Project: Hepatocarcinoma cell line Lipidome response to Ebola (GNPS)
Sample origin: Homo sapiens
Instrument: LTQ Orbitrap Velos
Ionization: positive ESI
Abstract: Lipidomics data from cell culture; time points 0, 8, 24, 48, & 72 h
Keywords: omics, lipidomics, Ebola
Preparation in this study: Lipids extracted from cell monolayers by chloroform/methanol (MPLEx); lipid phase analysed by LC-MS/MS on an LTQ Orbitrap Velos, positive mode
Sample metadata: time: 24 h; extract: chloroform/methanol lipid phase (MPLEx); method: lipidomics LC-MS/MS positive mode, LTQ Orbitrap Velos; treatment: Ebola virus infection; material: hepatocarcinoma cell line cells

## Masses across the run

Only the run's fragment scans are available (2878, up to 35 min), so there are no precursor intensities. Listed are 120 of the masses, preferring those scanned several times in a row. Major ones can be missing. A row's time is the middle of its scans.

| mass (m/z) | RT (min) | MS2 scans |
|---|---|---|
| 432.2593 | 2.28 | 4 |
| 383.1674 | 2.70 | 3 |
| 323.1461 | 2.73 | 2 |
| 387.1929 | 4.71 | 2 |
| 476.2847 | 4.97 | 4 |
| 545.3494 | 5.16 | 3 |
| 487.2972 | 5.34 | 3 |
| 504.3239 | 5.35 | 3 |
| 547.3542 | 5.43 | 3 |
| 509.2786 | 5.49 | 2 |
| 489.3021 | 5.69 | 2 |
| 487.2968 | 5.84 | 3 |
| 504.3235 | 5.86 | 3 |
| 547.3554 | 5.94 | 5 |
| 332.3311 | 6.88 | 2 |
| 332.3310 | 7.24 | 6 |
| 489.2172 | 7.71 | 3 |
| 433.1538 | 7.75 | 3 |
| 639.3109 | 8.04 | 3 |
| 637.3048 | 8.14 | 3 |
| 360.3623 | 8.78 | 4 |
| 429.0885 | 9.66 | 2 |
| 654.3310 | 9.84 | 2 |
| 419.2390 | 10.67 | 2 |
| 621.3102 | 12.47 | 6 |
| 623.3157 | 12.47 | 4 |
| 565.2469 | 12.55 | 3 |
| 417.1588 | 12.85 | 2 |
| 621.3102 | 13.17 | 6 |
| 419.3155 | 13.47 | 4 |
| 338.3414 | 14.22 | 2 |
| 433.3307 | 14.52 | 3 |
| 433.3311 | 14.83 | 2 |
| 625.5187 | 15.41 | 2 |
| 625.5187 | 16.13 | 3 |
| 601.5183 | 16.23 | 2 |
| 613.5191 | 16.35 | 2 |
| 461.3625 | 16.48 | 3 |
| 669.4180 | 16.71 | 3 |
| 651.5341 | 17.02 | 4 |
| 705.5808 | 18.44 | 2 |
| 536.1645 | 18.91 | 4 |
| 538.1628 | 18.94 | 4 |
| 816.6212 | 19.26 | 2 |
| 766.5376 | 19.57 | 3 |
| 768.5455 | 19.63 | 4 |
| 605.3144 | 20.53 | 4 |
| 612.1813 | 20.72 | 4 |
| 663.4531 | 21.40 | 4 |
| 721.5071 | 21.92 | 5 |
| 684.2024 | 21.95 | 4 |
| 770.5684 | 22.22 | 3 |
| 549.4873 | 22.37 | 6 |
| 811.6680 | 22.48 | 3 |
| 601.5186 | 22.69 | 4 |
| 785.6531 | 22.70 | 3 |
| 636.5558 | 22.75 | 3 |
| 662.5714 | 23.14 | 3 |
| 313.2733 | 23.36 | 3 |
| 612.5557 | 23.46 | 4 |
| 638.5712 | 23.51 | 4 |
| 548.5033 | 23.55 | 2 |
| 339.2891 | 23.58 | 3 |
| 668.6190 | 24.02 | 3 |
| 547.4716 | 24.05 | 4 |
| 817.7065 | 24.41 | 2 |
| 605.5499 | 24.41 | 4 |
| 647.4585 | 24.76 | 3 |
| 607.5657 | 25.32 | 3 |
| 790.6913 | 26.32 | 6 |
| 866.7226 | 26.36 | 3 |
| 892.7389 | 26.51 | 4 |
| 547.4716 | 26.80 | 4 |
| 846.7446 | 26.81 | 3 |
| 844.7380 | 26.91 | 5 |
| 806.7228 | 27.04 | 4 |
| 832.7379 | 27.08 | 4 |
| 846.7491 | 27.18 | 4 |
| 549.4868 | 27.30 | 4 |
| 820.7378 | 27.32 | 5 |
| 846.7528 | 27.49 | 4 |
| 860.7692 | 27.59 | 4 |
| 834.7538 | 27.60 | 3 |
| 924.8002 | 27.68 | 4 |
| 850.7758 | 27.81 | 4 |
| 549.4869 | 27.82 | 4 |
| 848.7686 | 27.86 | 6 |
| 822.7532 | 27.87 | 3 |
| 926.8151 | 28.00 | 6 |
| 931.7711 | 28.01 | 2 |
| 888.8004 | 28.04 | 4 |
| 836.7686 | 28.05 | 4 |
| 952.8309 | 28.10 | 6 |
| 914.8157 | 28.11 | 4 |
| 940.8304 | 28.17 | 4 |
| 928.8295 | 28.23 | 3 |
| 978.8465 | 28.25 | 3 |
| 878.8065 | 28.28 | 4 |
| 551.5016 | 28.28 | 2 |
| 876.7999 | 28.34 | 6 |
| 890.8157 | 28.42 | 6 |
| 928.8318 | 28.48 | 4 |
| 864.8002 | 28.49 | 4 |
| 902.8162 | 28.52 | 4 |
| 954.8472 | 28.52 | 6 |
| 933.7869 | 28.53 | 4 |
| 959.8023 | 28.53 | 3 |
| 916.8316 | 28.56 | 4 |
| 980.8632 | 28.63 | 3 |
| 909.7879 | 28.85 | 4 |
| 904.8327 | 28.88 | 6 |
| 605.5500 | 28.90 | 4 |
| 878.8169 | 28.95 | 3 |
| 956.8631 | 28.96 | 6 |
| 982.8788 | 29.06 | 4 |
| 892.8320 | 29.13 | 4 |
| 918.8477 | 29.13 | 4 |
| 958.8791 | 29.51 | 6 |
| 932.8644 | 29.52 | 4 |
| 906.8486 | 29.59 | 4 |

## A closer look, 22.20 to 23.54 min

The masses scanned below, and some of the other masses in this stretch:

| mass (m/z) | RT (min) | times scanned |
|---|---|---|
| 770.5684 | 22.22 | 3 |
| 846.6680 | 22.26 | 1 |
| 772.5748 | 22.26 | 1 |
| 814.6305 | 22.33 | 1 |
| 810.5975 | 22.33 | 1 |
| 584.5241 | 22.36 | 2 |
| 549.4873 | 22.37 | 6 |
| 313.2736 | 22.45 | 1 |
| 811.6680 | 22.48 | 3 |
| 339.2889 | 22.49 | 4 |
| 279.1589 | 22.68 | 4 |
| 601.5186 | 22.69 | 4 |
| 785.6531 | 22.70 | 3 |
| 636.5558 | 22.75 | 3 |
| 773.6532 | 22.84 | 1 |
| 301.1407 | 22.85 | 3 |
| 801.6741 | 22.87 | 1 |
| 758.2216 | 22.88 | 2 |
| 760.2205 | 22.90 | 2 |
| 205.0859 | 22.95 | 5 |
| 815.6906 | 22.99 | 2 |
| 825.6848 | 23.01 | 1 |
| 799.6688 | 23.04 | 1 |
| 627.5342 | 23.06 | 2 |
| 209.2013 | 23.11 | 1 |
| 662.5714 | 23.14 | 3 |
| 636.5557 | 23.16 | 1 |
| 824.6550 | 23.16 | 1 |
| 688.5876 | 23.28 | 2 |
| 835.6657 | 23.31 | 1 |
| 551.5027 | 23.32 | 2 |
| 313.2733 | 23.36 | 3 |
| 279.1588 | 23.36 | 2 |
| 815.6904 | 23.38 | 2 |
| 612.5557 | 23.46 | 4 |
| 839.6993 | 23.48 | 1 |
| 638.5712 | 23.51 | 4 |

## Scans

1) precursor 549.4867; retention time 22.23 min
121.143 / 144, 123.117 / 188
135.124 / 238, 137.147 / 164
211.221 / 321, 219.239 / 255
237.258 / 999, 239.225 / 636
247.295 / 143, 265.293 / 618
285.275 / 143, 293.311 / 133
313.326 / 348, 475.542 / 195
Best ion formula, uncertain: C35H65O4+.

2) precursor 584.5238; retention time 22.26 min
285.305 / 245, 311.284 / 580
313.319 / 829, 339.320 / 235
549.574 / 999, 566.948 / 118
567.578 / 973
The ion is C35H70NO5+. This scan alone may not settle the call. Much of the strong signal is not assigned to this ion.

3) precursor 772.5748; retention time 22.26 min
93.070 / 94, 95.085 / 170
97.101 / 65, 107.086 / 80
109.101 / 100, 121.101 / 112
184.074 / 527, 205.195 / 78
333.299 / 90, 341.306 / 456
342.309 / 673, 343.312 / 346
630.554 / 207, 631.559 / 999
Best ion formula, uncertain: C43H81NO8P+. The selected precursor is its M+2 isotope peak.

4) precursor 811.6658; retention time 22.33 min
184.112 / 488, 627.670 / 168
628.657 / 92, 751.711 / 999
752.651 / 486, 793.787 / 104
Best ion formula, uncertain: C47H92N2O6P+. This scan alone may not settle the call.

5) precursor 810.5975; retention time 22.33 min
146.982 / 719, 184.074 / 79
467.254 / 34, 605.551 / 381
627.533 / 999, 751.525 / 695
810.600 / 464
Best ion formula, uncertain: C44H86NNaO8P+. This scan alone may not settle the call.
Peak assignments:
146.982 C2H5NaO4P+
605.551 C39H73O4+
751.525 C41H77NaO8P+
810.600 precursor

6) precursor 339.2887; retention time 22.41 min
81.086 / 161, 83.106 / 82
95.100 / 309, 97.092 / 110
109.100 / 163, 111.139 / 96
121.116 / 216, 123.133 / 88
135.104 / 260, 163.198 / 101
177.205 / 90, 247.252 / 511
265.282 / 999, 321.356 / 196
Best ion formula, uncertain: C21H39O3+. This scan alone may not settle the call. Much of the strong signal is not assigned to this ion.

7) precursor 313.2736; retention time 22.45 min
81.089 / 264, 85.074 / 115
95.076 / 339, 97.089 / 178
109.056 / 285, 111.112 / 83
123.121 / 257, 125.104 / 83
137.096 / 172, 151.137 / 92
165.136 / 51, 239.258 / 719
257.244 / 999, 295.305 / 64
Best ion formula, uncertain: C19H37O3+. This scan alone may not settle the call. Much of the strong signal is not assigned to this ion.

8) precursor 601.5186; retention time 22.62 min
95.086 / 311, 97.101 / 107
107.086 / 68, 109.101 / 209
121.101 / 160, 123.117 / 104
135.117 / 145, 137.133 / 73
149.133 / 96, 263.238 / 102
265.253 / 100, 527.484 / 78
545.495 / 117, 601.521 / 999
Likely formula C39H70O5 ([M+H-H2O]+, ion C39H69O4+).
Peak assignments:
95.086 C7H11+
97.101 C7H13+
107.086 C8H11+
109.101 C8H13+
121.101 C9H13+
123.117 C9H15+
135.117 C10H15+
137.133 C10H17+
149.133 C11H17+
263.238 C18H31O+
265.253 C18H33O+
527.484 C36H63O2+
545.495 C36H65O3+
601.521 precursor

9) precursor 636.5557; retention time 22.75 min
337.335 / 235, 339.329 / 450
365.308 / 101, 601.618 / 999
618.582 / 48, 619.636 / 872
Likely inorganic or metal-containing ion.

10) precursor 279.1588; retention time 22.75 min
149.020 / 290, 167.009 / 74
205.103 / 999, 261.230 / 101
The ion is C16H23O4+. This scan alone may not settle the call.

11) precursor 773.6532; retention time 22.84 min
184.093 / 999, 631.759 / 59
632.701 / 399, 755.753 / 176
Best ion formula, uncertain: C44H90N2O6P+.

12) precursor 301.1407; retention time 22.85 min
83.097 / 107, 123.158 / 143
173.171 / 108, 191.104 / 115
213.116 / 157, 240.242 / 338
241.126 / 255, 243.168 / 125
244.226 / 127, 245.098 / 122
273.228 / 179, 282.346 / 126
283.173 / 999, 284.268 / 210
The ion is C16H22NaO4+. This ion alone may not settle the call. Much of the strong signal is not assigned to this ion.

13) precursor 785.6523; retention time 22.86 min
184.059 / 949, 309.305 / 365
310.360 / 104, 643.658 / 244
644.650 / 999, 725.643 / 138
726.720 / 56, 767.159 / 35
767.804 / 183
A weak lead: SM 40:2;O2, C45H89N2O6P, [M+H]+.

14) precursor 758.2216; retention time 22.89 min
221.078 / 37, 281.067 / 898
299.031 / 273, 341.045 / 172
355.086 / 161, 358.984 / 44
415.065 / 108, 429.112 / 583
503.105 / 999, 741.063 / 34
Likely siloxane background ion. This scan alone may not settle the call.

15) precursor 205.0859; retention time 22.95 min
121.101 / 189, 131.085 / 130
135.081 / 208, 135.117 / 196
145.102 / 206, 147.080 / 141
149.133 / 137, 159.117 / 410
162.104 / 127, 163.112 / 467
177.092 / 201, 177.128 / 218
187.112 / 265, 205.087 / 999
Best ion formula, uncertain: C12H13O3+. This scan alone may not settle the call.

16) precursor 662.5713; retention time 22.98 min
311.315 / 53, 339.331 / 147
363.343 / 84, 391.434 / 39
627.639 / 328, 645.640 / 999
Best ion formula, uncertain: C41H76NO5+. Much of the strong signal is not assigned to this ion.

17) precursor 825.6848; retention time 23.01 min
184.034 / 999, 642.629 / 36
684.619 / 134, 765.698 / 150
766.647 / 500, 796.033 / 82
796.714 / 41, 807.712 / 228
Best ion formula, uncertain: C48H94N2O6P+. This scan alone may not settle the call. Much of the strong signal is not assigned to this ion.

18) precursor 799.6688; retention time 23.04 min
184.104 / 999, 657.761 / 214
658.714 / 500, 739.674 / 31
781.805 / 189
Best ion formula, uncertain: C46H92N2O6P+. This scan alone may not settle the call. Much of the strong signal is not assigned to this ion.

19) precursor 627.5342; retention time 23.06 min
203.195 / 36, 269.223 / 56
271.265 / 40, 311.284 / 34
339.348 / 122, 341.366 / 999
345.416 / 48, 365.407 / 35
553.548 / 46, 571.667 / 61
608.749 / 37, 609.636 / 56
The ion is C41H71O4+. This scan alone may not settle the call. Much of the strong signal is not assigned to this ion.

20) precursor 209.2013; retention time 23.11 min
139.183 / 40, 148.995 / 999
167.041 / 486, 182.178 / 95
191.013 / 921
Likely siloxane background ion. This scan alone may not settle the call.

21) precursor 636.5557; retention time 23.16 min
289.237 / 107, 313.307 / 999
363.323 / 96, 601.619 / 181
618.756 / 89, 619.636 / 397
Best ion formula, uncertain: C39H74NO5+. This scan alone may not settle the call. Much of the strong signal is not assigned to this ion.

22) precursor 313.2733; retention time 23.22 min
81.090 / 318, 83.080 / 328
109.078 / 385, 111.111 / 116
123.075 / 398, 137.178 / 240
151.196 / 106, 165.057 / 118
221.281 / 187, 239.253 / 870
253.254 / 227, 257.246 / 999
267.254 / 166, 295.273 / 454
Best ion formula, uncertain: C19H37O3+. This scan alone may not settle the call. Much of the strong signal is not assigned to this ion.

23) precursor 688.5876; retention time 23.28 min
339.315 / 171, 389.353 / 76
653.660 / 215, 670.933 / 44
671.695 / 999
Best ion formula, uncertain: C43H78NO5+. Much of the strong signal is not assigned to this ion.

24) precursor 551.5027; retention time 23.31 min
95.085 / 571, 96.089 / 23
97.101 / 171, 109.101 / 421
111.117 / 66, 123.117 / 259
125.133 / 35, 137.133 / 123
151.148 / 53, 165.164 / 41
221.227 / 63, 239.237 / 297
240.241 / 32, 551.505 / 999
The ion is C35H67O4+. Class: Glycerolipids.
Peak assignments:
95.085 C7H11+
97.101 C7H13+
109.101 C8H13+
111.117 C8H15+
123.117 C9H15+
125.133 C9H17+
137.133 C10H17+
151.148 C11H19+
165.164 C12H21+
221.227 C16H29+
239.237 C16H31O+
551.505 precursor

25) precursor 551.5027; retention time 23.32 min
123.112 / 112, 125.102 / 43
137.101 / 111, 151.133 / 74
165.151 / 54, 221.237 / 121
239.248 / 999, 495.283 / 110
Best ion formula, uncertain: C35H67O4+. Much of the strong signal is not assigned to this ion.

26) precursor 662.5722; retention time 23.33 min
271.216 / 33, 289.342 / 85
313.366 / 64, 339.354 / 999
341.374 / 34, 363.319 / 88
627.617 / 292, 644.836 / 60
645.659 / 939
Best ion formula, uncertain: C41H76NO5+. This scan alone may not settle the call. Much of the strong signal is not assigned to this ion.

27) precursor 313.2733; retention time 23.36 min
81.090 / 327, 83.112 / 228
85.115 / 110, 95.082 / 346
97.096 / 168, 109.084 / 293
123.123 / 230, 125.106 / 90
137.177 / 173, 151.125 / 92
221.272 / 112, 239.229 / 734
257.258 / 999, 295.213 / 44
Best ion formula, uncertain: C19H37O3+. This scan alone may not settle the call. Much of the strong signal is not assigned to this ion.

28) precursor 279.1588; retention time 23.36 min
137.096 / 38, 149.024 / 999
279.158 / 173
Likely formula C16H22O4 ([M+H]+, ion C16H23O4+). Class: Benzene and substituted derivatives.
Peak assignments:
149.024 C8H5O3+
279.158 precursor

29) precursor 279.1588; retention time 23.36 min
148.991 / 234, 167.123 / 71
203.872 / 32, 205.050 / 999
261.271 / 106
The ion is C16H23O4+. This scan alone may not settle the call. Much of the strong signal is not assigned to this ion.

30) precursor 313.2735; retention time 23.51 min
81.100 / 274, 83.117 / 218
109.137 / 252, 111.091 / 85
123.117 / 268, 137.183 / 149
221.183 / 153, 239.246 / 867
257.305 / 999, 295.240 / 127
Best ion formula, uncertain: C19H37O3+. May be an in-source fragment. Much of the strong signal is not assigned to this ion.

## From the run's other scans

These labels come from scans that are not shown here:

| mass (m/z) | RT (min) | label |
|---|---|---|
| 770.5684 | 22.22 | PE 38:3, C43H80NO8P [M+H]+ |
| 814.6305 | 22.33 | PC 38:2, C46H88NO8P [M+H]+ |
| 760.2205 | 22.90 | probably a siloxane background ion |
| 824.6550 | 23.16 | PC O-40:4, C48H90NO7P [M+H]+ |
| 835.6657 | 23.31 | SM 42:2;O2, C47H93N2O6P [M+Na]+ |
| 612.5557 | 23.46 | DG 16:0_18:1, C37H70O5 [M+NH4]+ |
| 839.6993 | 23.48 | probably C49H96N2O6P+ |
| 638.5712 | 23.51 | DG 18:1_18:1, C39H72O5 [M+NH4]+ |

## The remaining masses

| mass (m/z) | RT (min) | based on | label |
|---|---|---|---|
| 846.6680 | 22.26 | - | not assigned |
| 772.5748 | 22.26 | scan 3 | perhaps an isotope peak of C43H81NO8P+ |
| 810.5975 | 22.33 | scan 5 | tentatively C44H86NNaO8P+ |
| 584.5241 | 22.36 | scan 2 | probably C35H70NO5+ (the spectrum may be mixed) |
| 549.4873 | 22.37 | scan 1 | tentatively C35H65O4+ |
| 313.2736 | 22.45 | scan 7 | tentatively C19H37O3+ (the spectrum may be mixed) |
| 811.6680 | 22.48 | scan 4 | tentatively C47H92N2O6P+ |
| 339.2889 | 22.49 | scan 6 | tentatively C21H39O3+ (the spectrum may be mixed) |
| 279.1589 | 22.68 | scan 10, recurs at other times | probably C16H23O4+ (perhaps background, or a peak's tail) |
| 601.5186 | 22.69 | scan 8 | probably C39H70O5 [M+H-H2O]+ |
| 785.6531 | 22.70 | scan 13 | tentatively SM 40:2;O2, C45H89N2O6P [M+H]+ |
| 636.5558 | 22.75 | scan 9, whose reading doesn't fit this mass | not assigned |
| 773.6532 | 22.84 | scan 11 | tentatively C44H90N2O6P+ |
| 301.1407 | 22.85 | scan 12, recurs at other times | probably C16H22NaO4+ (the spectrum may be mixed) (perhaps background, or a peak's tail) |
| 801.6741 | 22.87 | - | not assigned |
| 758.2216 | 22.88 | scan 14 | probably a siloxane background ion |
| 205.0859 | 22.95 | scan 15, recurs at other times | tentatively C12H13O3+ (perhaps background, or a peak's tail) |
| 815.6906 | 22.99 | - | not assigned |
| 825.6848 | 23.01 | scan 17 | tentatively C48H94N2O6P+ (the spectrum may be mixed) |
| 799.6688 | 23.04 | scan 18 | tentatively C46H92N2O6P+ (the spectrum may be mixed) |
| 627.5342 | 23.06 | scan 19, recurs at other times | probably C41H71O4+ (the spectrum may be mixed) (perhaps background, or a peak's tail) |
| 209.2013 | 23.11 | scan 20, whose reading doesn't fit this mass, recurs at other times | not assigned (perhaps background, or a peak's tail) |
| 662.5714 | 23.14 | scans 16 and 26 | tentatively C41H76NO5+ (the spectrum may be mixed) |
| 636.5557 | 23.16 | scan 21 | tentatively C39H74NO5+ (the spectrum may be mixed) |
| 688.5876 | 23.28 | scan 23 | tentatively C43H78NO5+ (the spectrum may be mixed) |
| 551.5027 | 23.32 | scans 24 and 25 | C35H67O4+ |
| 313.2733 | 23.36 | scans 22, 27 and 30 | tentatively C19H37O3+ (the spectrum may be mixed) |
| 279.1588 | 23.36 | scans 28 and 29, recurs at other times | probably C16H22O4 [M+H]+ (perhaps background, or a peak's tail) |
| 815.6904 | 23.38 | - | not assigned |